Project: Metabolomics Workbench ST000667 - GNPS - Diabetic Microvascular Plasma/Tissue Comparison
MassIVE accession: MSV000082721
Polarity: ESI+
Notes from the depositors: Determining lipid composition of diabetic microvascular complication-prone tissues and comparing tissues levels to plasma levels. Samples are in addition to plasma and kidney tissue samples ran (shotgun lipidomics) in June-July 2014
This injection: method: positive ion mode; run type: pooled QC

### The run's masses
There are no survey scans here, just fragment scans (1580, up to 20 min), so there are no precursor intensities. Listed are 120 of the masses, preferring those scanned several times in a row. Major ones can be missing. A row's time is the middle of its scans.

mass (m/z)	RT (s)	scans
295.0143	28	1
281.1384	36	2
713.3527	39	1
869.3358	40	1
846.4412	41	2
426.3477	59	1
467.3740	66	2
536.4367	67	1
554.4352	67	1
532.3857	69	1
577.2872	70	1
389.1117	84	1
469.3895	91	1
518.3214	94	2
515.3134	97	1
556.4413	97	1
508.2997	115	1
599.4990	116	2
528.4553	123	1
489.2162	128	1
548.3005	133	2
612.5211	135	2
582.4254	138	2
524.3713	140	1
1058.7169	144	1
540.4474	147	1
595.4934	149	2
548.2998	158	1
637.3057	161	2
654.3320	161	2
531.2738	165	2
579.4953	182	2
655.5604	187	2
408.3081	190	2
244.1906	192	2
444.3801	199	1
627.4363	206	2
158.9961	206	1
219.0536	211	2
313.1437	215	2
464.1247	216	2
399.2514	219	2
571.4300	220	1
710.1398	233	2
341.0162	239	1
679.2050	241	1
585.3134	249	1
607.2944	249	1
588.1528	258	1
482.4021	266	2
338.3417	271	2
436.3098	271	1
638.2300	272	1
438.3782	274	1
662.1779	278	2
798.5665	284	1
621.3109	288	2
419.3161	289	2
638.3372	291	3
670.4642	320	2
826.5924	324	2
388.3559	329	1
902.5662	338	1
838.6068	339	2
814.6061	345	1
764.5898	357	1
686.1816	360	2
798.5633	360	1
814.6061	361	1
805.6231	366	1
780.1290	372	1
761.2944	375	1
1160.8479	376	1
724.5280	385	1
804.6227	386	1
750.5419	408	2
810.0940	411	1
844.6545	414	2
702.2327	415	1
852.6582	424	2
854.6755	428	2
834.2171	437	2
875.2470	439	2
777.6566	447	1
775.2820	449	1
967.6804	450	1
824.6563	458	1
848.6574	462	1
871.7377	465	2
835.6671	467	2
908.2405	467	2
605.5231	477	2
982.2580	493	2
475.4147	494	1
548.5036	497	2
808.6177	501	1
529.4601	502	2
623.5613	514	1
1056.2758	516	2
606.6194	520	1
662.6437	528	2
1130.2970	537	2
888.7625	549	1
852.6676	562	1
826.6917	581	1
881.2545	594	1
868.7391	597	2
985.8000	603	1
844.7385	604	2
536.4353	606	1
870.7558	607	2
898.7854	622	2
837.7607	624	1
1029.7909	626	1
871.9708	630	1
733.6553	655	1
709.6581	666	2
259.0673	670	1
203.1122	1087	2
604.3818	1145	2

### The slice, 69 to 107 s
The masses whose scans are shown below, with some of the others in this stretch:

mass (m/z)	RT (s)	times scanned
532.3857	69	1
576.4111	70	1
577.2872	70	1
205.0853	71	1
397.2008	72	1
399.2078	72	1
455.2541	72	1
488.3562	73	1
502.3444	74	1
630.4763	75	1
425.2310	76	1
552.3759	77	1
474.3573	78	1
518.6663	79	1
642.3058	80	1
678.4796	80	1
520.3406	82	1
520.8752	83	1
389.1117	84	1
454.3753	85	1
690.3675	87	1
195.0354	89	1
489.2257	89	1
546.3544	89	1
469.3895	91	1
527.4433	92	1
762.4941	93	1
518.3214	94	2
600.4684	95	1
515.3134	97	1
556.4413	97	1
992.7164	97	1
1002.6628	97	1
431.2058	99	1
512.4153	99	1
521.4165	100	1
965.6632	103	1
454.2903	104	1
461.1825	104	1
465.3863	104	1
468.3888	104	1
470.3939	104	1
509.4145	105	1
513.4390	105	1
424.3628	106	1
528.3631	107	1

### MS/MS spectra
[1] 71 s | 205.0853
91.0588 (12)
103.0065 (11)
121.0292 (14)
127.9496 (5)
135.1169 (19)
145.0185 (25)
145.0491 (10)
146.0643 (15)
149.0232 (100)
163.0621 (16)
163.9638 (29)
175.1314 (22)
Ion formula C12H13O3+; adduct and structure open. This scan alone may not settle the call. Much of the strong signal is not assigned to this ion.

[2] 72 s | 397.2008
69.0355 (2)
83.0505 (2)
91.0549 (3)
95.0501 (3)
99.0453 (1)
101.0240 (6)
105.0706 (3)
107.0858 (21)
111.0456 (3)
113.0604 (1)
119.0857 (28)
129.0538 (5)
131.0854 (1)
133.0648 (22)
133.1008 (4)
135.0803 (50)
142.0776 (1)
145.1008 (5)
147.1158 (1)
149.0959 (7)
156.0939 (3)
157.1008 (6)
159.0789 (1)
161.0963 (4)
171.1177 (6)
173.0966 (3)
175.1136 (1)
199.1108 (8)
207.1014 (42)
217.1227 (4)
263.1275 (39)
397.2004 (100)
Best ion formula, uncertain: C24H29O5+. Estimated probability 0.58.
Candidates for C24H30O6 [M+H-H2O]+, with the chance of each: Dimethyldibenzylidene sorbitol, Cc1ccc(C2OC3COC(c4ccc(C)c(C)c4)OC3C(C(O)CO)O2)cc1C 0.10; Cc1cc(C)cc(C2OC3COC(c4cc(C)cc(C)c4)OC3C(C(O)CO)O2)c1 0.03; something else 0.87
Peak formulas, by exact mass: 397.2004 C24H29O5+ precursor; 263.1275 C15H19O4+; 217.1227 C14H17O2+; 207.1014 C12H15O3+; 199.1108 C14H15O+; 173.0966 C12H13O+; 171.1177 C13H15+; 161.0963 C11H13O+; 157.1008 C12H13+; 149.0959 C10H13O+; 145.1008 C11H13+; 135.0803 C9H11O+; 133.1008 C10H13+; 133.0648 C9H9O+; 129.0538 C6H9O3+; 119.0857 C9H11+; 107.0858 C8H11+; 105.0706 C8H9+; 101.0240 C4H5O3+; 95.0501 C6H7O+; 91.0549 C7H7+

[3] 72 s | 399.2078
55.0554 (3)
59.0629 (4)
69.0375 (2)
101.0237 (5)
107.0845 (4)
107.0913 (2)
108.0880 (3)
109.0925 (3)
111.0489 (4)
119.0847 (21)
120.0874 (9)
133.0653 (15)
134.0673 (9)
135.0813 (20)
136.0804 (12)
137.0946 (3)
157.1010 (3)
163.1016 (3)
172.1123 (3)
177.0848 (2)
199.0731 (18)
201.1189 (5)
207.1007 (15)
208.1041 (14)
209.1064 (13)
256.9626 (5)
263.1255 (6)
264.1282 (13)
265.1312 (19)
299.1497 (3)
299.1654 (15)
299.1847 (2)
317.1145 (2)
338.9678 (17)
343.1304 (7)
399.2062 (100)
Fragments with one fitting formula: 172.1123 C12H14N+, 157.1010 C12H13+, 135.0813 C9H11O+, 101.0237 C4H5O3+.

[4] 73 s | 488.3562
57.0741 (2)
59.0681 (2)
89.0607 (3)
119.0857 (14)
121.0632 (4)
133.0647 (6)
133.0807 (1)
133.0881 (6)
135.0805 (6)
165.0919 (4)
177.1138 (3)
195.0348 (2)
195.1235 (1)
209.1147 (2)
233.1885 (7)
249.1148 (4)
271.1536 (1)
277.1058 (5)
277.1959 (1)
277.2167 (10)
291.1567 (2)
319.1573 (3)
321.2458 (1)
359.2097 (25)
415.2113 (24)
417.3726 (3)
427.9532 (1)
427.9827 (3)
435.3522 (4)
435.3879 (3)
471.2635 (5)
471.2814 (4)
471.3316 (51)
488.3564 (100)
[M+NH4]+ of C26H46O7, probably CC(C)(C)CC(C)(C)c1ccc(OCCOCCOCCOCCOCCOCCO)cc1. This scan alone may not settle the call. Estimated probability 0.71.
Candidates for C26H46O7 [M+NH4]+, with the chance of each: CC(C)(C)CC(C)(C)c1ccc(OCCOCCOCCOCCOCCOCCO)cc1 0.71; something else 0.29
Peak formulas, by exact mass: 488.3564 C26H50NO7+ precursor; 471.3316 C26H47O7+; 165.0919 C10H13O2+; 135.0805 C9H11O+; 133.0647 C9H9O+; 119.0857 C9H11+

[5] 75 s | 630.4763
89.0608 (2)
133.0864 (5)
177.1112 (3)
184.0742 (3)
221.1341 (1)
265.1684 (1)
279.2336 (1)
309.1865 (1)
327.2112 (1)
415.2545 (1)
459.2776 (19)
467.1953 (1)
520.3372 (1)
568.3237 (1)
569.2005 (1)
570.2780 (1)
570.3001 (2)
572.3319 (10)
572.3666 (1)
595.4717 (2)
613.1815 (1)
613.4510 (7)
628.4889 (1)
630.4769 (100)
Likely formula C31H64O11 ([M+NH4]+, ion C31H68NO11+). Estimated probability 0.72.
Candidates for C31H64O11 [M+NH4]+, with the chance of each: CCCCCCCCCCCOCCOCCOCCOCCOCCOCCOCCOCCOCCOCCO 0.48; CCCCCC(CCCCC)OCCOCCOCCOCCOCCOCCOCCOCCOCCOCCO 0.03; something else 0.49
Peak formulas, by exact mass: 630.4769 C31H68NO11+ precursor; 613.4510 C31H65O11+; 459.2776 C20H43O11+; 415.2545 C18H39O10+; 309.1865 C21H25O2+; 279.2336 C18H31O2+; 221.1341 C17H17+; 177.1112 C8H17O4+; 133.0864 C6H13O3+; 89.0608 C4H9O2+

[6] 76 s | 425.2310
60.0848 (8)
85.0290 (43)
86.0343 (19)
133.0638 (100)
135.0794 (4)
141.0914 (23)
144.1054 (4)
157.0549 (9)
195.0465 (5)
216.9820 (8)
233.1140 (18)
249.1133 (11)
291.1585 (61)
Fragments with one fitting formula: 141.0914 C8H13O2+, 85.0290 C4H5O2+.

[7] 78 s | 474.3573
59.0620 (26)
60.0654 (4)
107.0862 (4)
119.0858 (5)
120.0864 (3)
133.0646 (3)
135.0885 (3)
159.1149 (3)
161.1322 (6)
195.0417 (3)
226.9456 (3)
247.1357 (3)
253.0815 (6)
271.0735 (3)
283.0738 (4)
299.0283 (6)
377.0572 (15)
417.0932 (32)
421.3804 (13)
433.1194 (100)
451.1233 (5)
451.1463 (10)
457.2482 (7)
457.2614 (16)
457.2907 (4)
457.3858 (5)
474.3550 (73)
Best ion formula, uncertain: C29H48NO4+. Much of the strong signal is not assigned to this ion.

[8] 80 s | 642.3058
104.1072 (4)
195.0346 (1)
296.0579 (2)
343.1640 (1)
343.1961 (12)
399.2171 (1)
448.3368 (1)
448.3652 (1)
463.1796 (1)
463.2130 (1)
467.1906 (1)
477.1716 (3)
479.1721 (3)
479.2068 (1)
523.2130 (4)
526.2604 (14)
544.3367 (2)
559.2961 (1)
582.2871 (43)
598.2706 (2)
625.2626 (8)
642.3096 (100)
Likely Benzyl butyl phthalate, CCCCOC(=O)c1ccccc1C(=O)OCc1ccccc1 or a close isomer (C19H20O4, [2M+NH4]+). This ion alone may not settle the call. Estimated probability 0.72.
Peak formulas, by exact mass: 642.3096 C38H44NO8+ precursor; 582.2871 C36H40NO6+; 526.2604 C33H36NO5+; 523.2130 C33H31O6+; 479.1721 C27H27O8+; 104.1072 C5H14NO+

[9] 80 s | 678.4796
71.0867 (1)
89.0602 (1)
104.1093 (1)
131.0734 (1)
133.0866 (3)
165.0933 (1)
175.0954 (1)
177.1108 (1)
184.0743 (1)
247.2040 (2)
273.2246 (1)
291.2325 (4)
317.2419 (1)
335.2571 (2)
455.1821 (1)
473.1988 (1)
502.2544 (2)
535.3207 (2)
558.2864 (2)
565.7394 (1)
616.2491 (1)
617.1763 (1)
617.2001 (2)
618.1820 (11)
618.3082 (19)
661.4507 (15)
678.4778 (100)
Ion formula C35H68NO11+; adduct and structure open. This scan alone may not settle the call.

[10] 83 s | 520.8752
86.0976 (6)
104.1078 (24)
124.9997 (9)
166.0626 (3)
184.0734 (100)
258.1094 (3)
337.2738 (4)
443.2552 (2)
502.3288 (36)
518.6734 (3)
Fragments with one fitting formula: 104.1078 C5H14NO+, 86.0976 C5H12N+. Often a marker: 104.1078 (choline); isomers are possible.

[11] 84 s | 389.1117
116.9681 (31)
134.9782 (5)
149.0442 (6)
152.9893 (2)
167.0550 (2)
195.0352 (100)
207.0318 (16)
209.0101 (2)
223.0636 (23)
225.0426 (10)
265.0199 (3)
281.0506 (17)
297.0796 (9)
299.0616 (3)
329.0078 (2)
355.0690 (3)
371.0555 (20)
No confident match or formula.

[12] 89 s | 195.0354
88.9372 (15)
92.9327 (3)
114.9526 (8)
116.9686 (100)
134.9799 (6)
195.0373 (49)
Likely inorganic or metal-containing ion. Estimated probability 0.80.

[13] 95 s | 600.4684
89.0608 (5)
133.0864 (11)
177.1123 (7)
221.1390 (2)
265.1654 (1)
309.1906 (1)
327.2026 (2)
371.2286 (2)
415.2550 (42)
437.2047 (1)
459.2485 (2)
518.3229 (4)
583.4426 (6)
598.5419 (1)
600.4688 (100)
Tentatively Polidocanol, CCCCCCCCCCCCOCCOCCOCCOCCOCCOCCOCCOCCOCCO or a related isomer (C30H62O10, [M+NH4]+). Estimated probability 0.66.
Peak formulas, by exact mass: 600.4688 C30H66NO10+ precursor; 583.4426 C30H63O10+; 415.2550 C18H39O10+; 371.2286 C16H35O9+; 327.2026 C14H31O8+; 221.1390 C10H21O5+; 177.1123 C8H17O4+; 133.0864 C6H13O3+; 89.0608 C4H9O2+

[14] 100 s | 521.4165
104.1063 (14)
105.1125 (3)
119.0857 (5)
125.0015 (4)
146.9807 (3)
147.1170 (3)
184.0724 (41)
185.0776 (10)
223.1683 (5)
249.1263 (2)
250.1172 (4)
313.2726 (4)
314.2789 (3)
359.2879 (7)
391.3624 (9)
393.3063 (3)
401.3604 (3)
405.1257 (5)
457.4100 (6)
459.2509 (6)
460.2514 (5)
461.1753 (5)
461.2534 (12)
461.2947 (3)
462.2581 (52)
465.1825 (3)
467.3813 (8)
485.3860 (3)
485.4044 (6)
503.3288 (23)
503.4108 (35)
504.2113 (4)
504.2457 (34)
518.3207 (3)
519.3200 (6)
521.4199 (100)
Fragments with one fitting formula: 119.0857 C9H11+, 104.1063 C5H14NO+. Often a marker: 104.1063 (choline); isomers are possible.

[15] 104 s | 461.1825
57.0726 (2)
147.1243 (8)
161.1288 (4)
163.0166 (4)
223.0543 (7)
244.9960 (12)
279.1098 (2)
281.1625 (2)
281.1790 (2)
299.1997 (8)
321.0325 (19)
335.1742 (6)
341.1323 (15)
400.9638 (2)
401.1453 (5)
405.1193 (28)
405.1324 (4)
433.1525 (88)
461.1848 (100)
Losses from the precursor: C2H4 to 433.1525, C4H8 to 405.1193. Fragments with one fitting formula: 147.1243 C5H15N4O+.

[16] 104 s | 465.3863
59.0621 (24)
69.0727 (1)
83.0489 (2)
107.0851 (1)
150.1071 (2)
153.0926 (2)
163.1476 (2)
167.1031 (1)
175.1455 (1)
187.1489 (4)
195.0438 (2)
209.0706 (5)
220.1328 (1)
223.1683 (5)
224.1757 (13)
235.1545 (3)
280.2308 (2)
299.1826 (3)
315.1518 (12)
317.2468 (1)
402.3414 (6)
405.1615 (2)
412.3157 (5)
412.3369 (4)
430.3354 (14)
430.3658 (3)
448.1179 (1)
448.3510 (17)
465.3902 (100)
Fragments with one fitting formula: 163.1476 C12H19+, 107.0851 C8H11+.

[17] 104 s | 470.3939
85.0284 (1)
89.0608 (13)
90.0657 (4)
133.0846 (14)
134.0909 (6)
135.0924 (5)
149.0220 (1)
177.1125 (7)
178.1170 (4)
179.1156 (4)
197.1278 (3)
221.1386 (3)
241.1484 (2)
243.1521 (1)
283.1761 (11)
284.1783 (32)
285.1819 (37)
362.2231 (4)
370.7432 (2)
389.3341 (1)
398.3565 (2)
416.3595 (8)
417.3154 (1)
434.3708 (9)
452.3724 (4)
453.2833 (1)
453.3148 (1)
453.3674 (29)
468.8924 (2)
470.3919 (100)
Best ion formula, uncertain: C24H54NO7+. The selected precursor is its M+2 isotope peak.

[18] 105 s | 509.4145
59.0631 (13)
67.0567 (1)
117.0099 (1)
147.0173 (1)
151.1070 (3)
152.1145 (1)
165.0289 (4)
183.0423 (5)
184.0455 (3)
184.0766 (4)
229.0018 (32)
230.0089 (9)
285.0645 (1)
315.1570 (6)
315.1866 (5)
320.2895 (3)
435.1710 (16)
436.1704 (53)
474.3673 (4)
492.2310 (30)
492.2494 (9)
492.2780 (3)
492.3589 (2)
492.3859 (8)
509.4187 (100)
Best ion formula, uncertain: C26H57N2O7+. This ion alone may not settle the call.

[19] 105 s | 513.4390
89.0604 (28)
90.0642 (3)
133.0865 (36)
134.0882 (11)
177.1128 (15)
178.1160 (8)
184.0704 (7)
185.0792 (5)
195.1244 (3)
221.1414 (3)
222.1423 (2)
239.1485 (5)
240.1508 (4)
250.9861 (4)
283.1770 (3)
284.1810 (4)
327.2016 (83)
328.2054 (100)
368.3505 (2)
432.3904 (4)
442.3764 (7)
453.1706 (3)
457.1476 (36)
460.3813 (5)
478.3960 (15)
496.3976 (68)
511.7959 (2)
Fragments with one fitting formula: 133.0865 C6H13O3+, 89.0604 C4H9O2+. Often a marker: 133.0865 (polyethylene glycol unit), 89.0604 (polyethylene glycol unit); isomers are possible.

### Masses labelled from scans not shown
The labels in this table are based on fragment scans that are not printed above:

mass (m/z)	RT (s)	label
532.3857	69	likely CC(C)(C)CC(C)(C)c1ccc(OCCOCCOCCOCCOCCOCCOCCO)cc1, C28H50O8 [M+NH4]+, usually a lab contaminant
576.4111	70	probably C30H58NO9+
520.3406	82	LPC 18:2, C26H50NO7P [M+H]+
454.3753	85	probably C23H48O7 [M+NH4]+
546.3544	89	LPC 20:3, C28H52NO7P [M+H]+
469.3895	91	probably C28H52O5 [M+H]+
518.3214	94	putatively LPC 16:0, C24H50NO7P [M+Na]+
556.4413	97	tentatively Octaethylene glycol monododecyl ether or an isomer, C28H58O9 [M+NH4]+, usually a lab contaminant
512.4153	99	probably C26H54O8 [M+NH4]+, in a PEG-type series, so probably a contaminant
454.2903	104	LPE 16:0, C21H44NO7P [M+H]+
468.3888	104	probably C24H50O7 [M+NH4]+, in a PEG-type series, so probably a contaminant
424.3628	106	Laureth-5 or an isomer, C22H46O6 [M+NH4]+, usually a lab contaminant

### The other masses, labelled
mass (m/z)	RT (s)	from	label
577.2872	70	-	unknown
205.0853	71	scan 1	probably C12H13O3+ (the spectrum may be mixed)
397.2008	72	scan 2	tentatively C24H29O5+
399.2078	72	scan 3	unknown
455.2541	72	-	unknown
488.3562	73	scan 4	likely CC(C)(C)CC(C)(C)c1ccc(OCCOCCOCCOCCOCCOCCO)cc1, C26H46O7 [M+NH4]+, usually a lab contaminant
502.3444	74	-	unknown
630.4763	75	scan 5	probably C31H64O11 [M+NH4]+
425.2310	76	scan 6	unknown
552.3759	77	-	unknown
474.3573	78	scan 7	tentatively C29H48NO4+ (the spectrum may be mixed)
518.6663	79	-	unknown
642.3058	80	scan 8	likely Benzyl butyl phthalate or an isomer, C19H20O4 [2M+NH4]+, usually a lab contaminant
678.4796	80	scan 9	probably C35H68NO11+
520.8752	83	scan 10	unknown
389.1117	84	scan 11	unknown
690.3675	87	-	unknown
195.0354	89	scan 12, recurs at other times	probably an inorganic or metal-containing ion (perhaps background, or a peak's tail)
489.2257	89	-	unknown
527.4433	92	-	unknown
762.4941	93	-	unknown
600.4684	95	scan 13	tentatively Polidocanol or an isomer, C30H62O10 [M+NH4]+, usually a lab contaminant
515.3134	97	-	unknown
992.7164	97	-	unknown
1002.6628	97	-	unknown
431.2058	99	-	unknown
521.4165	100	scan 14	unknown
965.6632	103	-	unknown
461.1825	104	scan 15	unknown
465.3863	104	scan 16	unknown
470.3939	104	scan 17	perhaps an isotope peak of C24H54NO7+
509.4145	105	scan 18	tentatively C26H57N2O7+
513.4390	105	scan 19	unknown
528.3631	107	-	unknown